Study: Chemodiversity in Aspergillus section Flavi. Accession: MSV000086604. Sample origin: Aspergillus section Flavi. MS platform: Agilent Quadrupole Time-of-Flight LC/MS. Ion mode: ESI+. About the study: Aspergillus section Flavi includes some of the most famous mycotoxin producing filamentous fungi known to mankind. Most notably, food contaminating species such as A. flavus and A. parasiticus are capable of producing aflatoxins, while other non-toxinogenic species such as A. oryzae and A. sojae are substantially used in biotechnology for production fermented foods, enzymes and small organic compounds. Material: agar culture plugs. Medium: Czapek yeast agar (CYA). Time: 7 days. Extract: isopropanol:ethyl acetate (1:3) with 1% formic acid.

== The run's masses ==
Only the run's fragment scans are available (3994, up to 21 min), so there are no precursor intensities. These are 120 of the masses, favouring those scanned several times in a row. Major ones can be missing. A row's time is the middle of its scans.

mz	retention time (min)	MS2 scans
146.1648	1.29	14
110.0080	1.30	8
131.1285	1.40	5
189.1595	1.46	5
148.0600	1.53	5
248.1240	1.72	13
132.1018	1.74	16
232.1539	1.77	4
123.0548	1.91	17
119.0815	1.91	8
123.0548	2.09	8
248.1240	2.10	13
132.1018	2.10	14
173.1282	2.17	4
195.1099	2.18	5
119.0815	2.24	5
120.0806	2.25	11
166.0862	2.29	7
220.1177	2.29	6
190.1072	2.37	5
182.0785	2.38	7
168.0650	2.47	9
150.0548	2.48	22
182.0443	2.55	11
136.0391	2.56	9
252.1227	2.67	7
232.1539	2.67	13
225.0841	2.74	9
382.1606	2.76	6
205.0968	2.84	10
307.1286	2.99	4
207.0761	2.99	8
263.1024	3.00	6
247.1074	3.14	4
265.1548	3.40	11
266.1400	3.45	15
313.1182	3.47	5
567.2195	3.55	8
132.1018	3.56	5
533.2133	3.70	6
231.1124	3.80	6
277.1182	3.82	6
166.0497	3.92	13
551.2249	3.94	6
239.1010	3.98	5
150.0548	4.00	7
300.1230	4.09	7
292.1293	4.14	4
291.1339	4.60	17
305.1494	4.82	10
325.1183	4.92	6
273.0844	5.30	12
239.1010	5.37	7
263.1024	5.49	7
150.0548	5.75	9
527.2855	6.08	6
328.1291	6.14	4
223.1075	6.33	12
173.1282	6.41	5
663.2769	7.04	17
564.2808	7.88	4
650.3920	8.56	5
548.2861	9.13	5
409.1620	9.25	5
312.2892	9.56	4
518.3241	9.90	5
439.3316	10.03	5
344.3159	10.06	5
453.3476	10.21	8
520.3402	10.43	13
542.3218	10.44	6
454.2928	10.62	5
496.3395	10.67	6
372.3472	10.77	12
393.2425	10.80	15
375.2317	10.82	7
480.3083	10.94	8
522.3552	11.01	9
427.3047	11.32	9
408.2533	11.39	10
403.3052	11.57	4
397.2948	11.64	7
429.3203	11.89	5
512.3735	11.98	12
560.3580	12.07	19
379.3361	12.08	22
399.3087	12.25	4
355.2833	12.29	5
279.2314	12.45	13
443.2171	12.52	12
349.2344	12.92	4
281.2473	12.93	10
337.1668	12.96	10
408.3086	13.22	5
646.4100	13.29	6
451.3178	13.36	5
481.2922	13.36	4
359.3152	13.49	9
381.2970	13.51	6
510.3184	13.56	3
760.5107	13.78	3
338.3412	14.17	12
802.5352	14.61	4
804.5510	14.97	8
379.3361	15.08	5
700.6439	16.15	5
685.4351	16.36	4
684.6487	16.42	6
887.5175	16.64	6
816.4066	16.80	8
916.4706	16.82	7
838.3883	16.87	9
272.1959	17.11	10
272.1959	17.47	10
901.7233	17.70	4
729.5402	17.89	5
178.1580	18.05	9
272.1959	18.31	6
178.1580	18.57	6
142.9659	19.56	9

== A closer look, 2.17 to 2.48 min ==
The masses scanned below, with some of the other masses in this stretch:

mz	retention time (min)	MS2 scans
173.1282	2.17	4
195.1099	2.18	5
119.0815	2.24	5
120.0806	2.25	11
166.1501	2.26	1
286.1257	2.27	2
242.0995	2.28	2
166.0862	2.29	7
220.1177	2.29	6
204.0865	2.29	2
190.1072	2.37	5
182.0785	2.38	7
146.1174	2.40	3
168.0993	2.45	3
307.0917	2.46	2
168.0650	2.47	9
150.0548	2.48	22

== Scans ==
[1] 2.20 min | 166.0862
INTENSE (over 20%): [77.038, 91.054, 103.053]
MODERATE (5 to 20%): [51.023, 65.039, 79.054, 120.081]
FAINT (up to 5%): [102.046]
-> C9H11NO2, seen as [M+H]+. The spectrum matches Phenylalanine, NC(Cc1ccccc1)C(=O)O (MSI level 2). Stereochemistry is not determined. Belongs to Organic acids and derivatives > Carboxylic acids and derivatives.
Peaks: 120.081 C8H10N+ phenylalanine immonium | 103.053 C8H7+ | 91.054 C7H7+ benzyl/tropylium | 79.054 C6H7+ (piece *c1ccccc1) | 77.038 C6H5+ phenyl | 65.039 C5H5+ | 51.023 C4H3+

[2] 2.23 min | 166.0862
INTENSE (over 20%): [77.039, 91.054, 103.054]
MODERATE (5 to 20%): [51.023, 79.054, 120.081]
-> Neutral formula C9H11NO2 ([M+H]+); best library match Phenylalanine, SMILES NC(Cc1ccccc1)C(=O)O. Compound class: Organic acids and derivatives / Carboxylic acids and derivatives.
Peaks: 120.081 C8H10N+ phenylalanine immonium | 103.054 C8H7+ | 91.054 C7H7+ benzyl/tropylium | 79.054 C6H7+ (piece *c1ccccc1) | 77.039 C6H5+ phenyl | 51.023 C4H3+

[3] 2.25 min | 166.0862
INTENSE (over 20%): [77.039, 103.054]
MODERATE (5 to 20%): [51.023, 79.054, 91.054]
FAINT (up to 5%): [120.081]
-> [M+H]+ of Phenylalanine (C9H11NO2); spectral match. NC(Cc1ccccc1)C(=O)O.
Peaks: 120.081 C8H10N+ phenylalanine immonium | 103.054 C8H7+ | 91.054 C7H7+ benzyl/tropylium | 79.054 C6H7+ (piece *c1ccccc1) | 77.039 C6H5+ phenyl | 51.023 C4H3+

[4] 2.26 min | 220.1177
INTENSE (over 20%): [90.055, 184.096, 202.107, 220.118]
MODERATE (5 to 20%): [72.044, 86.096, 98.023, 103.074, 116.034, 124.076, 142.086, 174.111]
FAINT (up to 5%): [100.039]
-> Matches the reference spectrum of pantothenic acid. Formula C9H17NO5, ion [M+H]+, structure CC(C)(CO)C(O)C(=O)NCCC(=O)O.
Peaks: 220.118 C9H18NO5+ (precursor) | 202.107 C9H16NO4+ | 184.096 C9H14NO3+ | 142.086 C7H12NO2+ | 124.076 C7H10NO+ | 116.034 C4H6NO3+ (piece *C(=O)NCCC(=O)O) | 100.039 C4H6NO2+ | 98.023 C4H4NO2+ | 90.055 C3H8NO2+ | 86.096 C5H12N+ | 72.044 C3H6NO+

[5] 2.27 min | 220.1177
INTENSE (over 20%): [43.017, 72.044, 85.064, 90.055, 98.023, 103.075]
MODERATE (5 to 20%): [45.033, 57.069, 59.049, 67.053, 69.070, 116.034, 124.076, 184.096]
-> Level 2: pantothenic acid | C9H17NO5 | [M+H]+ | CC(C)(CO)C(O)C(=O)NCCC(=O)O. Class: Organic oxygen compounds / Organooxygen compounds.
Peaks: 184.096 C9H14NO3+ | 124.076 C7H10NO+ | 116.034 C4H6NO3+ (piece *C(=O)NCCC(=O)O) | 103.075 C5H11O2+ (piece *C(O)C(C)(C)CO) | 98.023 C4H4NO2+ | 90.055 C3H8NO2+ | 85.064 C5H9O+ | 72.044 C3H6NO+ | 69.070 C5H9+ | 67.053 C5H7+ | 59.049 C3H7O+ | 57.069 C4H9+ | 45.033 C2H5O+ | 43.017 C2H3O+

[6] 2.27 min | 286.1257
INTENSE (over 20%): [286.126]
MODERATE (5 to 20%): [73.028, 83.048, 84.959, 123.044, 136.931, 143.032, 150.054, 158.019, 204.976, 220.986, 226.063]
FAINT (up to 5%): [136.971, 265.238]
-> C11H21NNaO6+; most likely C11H21NO6 as [M+Na]+. No structure assigned. Estimated probability 0.88. Class: Organooxygen compounds. Another ion of the same compound would help confirm this.
Peaks: 286.126 C11H21NNaO6+ (precursor) | 150.054 C8H8NO2+ | 143.032 C4H8NaO4+ | 123.044 C7H7O2+ | 83.048 C5H7O+ | 73.028 C3H5O2+

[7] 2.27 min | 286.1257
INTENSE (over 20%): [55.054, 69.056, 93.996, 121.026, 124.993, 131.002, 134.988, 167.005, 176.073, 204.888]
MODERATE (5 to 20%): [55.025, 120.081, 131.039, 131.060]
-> Ion formula C11H21NNaO6+; adduct and structure open. Another ion of the same compound would help confirm this. Much of the strong signal is not assigned to this ion.

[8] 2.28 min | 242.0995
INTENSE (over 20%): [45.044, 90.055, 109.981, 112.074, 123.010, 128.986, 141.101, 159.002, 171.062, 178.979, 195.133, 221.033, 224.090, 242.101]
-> Appears at about the same time as scan 4, and the two masses fit one molecule, C9H17NO5, as [M+H]+ there and [M+Na]+ here. Going by this scan only: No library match. No confident formula. Fragments with one fitting formula: 90.055 C3H8NO2+.

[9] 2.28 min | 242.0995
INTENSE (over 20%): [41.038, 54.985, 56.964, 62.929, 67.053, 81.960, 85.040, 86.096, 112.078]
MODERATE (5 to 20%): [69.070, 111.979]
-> Appears at about the same time as scan 4, and together they fit one molecule, C9H17NO5, as [M+H]+ there and [M+Na]+ here. That would make the ion C9H17NNaO5+.

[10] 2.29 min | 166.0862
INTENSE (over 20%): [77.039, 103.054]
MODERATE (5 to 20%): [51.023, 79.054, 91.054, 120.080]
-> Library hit: Phenylalanine; C9H11NO2; [M+H]+; NC(Cc1ccccc1)C(=O)O. (Organic acids and derivatives > Carboxylic acids and derivatives).
Peaks: 120.080 C8H10N+ phenylalanine immonium | 103.054 C8H7+ | 91.054 C7H7+ benzyl/tropylium | 79.054 C6H7+ (piece *c1ccccc1) | 77.039 C6H5+ phenyl | 51.023 C4H3+

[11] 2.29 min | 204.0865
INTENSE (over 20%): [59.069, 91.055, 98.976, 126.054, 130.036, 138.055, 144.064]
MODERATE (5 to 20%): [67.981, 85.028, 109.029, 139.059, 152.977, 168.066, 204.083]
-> Ion formula C8H14NO5+; adduct and structure open. Estimated probability 1.00.
Peaks: 168.066 C8H10NO3+ | 138.055 C7H8NO2+ | 126.054 C6H8NO2+ | 109.029 C6H5O2+ | 85.028 C4H5O2+
Candidates for C8H15NO6 [M+H-H2O]+, with the chance of each: N-Acetyl-D-Mannosamine, CC(=O)NC(C=O)C(O)C(O)C(O)CO: 0.23 | N-acetylglucosamine, CC(=O)NC1C(O)OC(CO)C(O)C1O: 0.12 | other: 0.65

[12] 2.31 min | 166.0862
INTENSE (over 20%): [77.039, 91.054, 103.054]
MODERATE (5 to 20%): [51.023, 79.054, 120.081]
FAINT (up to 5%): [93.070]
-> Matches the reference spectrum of Phenylalanine. Formula C9H11NO2, ion [M+H]+, structure NC(Cc1ccccc1)C(=O)O. Compound class: Organic acids and derivatives / Carboxylic acids and derivatives.
Peaks: 120.081 C8H10N+ phenylalanine immonium | 103.054 C8H7+ | 93.070 C7H9+ (piece *Cc1ccccc1) | 91.054 C7H7+ benzyl/tropylium | 79.054 C6H7+ (piece *c1ccccc1) | 77.039 C6H5+ phenyl | 51.023 C4H3+

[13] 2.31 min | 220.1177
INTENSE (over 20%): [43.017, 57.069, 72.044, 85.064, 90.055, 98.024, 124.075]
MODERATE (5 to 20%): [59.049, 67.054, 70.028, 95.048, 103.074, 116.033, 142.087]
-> Level 2: pantothenic acid | C9H17NO5 | [M+H]+ | CC(C)(CO)C(O)C(=O)NCCC(=O)O.
Peaks: 142.087 C7H12NO2+ | 124.075 C7H10NO+ | 116.033 C4H6NO3+ (piece *C(=O)NCCC(=O)O) | 98.024 C4H4NO2+ | 95.048 C6H7O+ | 90.055 C3H8NO2+ | 85.064 C5H9O+ | 72.044 C3H6NO+ | 70.028 C3H4NO+ | 67.054 C5H7+ | 59.049 C3H7O+ | 57.069 C4H9+ | 43.017 C2H3O+

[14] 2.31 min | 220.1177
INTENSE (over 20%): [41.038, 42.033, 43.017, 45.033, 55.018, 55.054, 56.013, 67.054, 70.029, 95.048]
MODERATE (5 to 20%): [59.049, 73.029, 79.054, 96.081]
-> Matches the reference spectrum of pantothenic acid. Formula C9H17NO5, ion [M+H]+, structure O=C(O)CCNC(=O)C(O)C(C)(C)CO. (Organic oxygen compounds > Organooxygen compounds).
Peaks: 96.081 C6H10N+ | 95.048 C6H7O+ | 79.054 C6H7+ | 70.029 C3H4NO+ | 67.054 C5H7+ | 59.049 C3H7O+ | 56.013 C2H2NO+ | 55.054 C4H7+ | 55.018 C3H3O+ | 45.033 C2H5O+ | 43.017 C2H3O+ | 42.033 C2H4N+ | 41.038 C3H5+

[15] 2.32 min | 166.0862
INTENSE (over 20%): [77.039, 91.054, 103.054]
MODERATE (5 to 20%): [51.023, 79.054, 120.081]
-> [M+H]+ of Phenylalanine (C9H11NO2); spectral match. NC(Cc1ccccc1)C(=O)O.
Peaks: 120.081 C8H10N+ phenylalanine immonium | 103.054 C8H7+ | 91.054 C7H7+ benzyl/tropylium | 79.054 C6H7+ (piece *c1ccccc1) | 77.039 C6H5+ phenyl | 51.023 C4H3+

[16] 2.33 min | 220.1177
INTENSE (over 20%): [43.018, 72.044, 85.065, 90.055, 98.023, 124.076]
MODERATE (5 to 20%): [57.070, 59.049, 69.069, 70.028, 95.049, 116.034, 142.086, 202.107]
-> [M+H]+, C9H17NO5, CC(C)(CO)C(O)C(=O)NCCC(=O)O, pantothenic acid [level 2]. Compound class: Organic oxygen compounds / Organooxygen compounds.
Peaks: 202.107 C9H16NO4+ | 142.086 C7H12NO2+ | 124.076 C7H10NO+ | 116.034 C4H6NO3+ (piece *C(=O)NCCC(=O)O) | 98.023 C4H4NO2+ | 95.049 C6H7O+ | 90.055 C3H8NO2+ | 85.065 C5H9O+ | 72.044 C3H6NO+ | 70.028 C3H4NO+ | 69.069 C5H9+ | 59.049 C3H7O+ | 57.070 C4H9+ | 43.018 C2H3O+

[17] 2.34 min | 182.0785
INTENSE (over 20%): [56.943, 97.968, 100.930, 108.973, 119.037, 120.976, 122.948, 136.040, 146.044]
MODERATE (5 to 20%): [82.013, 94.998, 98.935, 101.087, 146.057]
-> Tentative composition C7H13NNaO3+. A better scan would help confirm this. Much of the strong signal is not assigned to this ion.

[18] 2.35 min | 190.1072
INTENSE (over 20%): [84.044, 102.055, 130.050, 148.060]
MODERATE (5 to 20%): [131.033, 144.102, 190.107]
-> Ion formula C8H16NO4+; adduct and structure open. Estimated probability 1.00. Class: Carboxylic acids and derivatives.
Peaks: 190.107 C8H16NO4+ (precursor) | 148.060 C5H10NO4+ | 144.102 C7H14NO2+ | 131.033 C5H7O4+ | 130.050 C5H8NO3+ | 102.055 C4H8NO2+ | 84.044 C4H6NO+

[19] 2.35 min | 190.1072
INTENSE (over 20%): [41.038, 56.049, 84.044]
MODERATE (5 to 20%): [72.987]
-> Ion formula C8H16NO4+; adduct and structure open. Estimated probability 1.00. Class: Carboxylic acids and derivatives.
Peaks: 84.044 C4H6NO+ | 56.049 C3H6N+ | 41.038 C3H5+

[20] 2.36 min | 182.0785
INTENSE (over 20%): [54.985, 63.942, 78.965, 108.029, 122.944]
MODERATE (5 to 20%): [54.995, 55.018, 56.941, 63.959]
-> Tentative composition C7H13NNaO3+. A better scan would help confirm this. Much of the strong signal is not assigned to this ion.

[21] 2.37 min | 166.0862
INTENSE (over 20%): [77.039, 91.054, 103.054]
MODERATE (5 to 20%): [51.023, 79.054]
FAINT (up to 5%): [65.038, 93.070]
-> [M+H]+, C9H11NO2, NC(Cc1ccccc1)C(=O)O, Phenylalanine [level 2].
Peaks: 103.054 C8H7+ | 93.070 C7H9+ (piece *Cc1ccccc1) | 91.054 C7H7+ benzyl/tropylium | 79.054 C6H7+ (piece *c1ccccc1) | 77.039 C6H5+ phenyl | 65.038 C5H5+ | 51.023 C4H3+

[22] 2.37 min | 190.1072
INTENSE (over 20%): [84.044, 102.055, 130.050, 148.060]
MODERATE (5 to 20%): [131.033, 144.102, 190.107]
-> Ion formula C8H16NO4+; adduct and structure open. Estimated probability 1.00. Class: Carboxylic acids and derivatives.
Peaks: 190.107 C8H16NO4+ (precursor) | 148.060 C5H10NO4+ | 144.102 C7H14NO2+ | 131.033 C5H7O4+ | 130.050 C5H8NO3+ | 102.055 C4H8NO2+ | 84.044 C4H6NO+

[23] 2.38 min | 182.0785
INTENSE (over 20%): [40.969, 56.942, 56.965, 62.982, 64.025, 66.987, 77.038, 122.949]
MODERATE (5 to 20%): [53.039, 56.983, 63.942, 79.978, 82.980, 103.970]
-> Tentative composition C7H13NNaO3+. A better scan would help confirm this. Much of the strong signal is not assigned to this ion.

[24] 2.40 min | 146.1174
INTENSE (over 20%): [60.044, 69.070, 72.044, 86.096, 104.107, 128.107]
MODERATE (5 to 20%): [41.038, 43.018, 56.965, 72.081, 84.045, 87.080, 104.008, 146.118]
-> Ion formula C7H16NO2+; adduct and structure open. Estimated probability 0.99.
Peaks: 146.118 C7H16NO2+ (precursor) | 128.107 C7H14NO+ | 104.107 C5H14NO+ | 87.080 C5H11O+ | 86.096 C5H12N+ | 84.045 C4H6NO+ | 72.081 C4H10N+ | 72.044 C3H6NO+ | 69.070 C5H9+ | 60.044 C2H6NO+ | 43.018 C2H3O+ | 41.038 C3H5+

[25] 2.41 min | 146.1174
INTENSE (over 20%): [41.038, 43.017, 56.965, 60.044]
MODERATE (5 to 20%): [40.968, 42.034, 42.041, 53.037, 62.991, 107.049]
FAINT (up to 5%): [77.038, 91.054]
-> Ion formula C7H16NO2+; adduct and structure open. Estimated probability 1.00.
Peaks: 77.038 C6H5+ | 60.044 C2H6NO+ | 43.017 C2H3O+ | 42.034 C2H4N+ | 41.038 C3H5+

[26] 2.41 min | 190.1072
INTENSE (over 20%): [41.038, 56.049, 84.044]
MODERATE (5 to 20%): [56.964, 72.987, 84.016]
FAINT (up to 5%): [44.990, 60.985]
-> Ion formula C8H16NO4+; adduct and structure open. Estimated probability 1.00.
Peaks: 84.044 C4H6NO+ | 56.049 C3H6N+ | 41.038 C3H5+

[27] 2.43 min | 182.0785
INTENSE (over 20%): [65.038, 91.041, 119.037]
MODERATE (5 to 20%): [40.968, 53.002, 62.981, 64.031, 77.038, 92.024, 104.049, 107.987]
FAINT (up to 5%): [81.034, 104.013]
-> Tentative composition C7H13NNaO3+. A better scan would help confirm this. Estimated probability 0.75.
Peaks: 104.049 C7H6N+ | 91.041 C6H5N+• | 81.034 C5H5O+ | 77.038 C6H5+ | 65.038 C5H5+ | 53.002 C3HO+

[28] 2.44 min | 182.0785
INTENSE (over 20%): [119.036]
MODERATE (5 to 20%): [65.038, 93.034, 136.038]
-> Tentative composition C7H13NNaO3+. A better scan would help confirm this. Much of the strong signal is not assigned to this ion.

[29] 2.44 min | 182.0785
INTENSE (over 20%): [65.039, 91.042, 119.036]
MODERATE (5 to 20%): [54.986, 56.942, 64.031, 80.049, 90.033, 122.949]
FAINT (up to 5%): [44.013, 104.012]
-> Tentative composition C7H13NNaO3+. A better scan would help confirm this. Estimated probability 0.75.
Peaks: 91.042 C6H5N+• | 90.033 C6H4N+ | 80.049 C5H6N+ | 65.039 C5H5+ | 64.031 C5H4+• | 44.013 CH2NO+

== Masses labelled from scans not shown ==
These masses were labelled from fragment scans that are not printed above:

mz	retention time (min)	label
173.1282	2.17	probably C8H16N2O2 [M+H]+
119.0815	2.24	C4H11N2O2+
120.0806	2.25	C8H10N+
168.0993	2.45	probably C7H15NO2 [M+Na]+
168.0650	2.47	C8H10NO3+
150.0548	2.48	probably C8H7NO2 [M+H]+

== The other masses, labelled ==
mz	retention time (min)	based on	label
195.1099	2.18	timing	probably [M+Na]+ of the molecule that gives 173.1282 (C8H16N2O2)
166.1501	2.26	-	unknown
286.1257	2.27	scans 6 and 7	probably C11H21NO6 [M+Na]+
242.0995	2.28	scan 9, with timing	probably [M+Na]+ of the molecule that gives 220.1177 (putatively pantothenic acid)
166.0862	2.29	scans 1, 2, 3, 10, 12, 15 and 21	putatively Phenylalanine, C9H11NO2 [M+H]+
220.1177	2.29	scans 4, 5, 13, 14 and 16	putatively pantothenic acid, C9H17NO5 [M+H]+
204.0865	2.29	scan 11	C8H14NO5+
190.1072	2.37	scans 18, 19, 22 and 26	C8H16NO4+
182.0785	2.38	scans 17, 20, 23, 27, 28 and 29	tentatively C7H13NNaO3+ (the spectrum may be mixed)
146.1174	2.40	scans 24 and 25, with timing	probably [M+H]+ of the molecule that gives 168.0993 (C7H15NO2)
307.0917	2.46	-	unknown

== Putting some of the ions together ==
- At 2.17 min, 2 masses probably come from one molecule, C8H16N2O2: 173.1282 [M+H]+ and 195.1099 [M+Na]+.
- At 2.29 min, 2 masses probably come from one molecule, putatively pantothenic acid (C9H17NO5): 220.1177 [M+H]+ and 242.0995 [M+Na]+.
- At 2.45 min, 2 masses probably come from one molecule, C7H15NO2: 168.0993 [M+Na]+ and 146.1174 [M+H]+.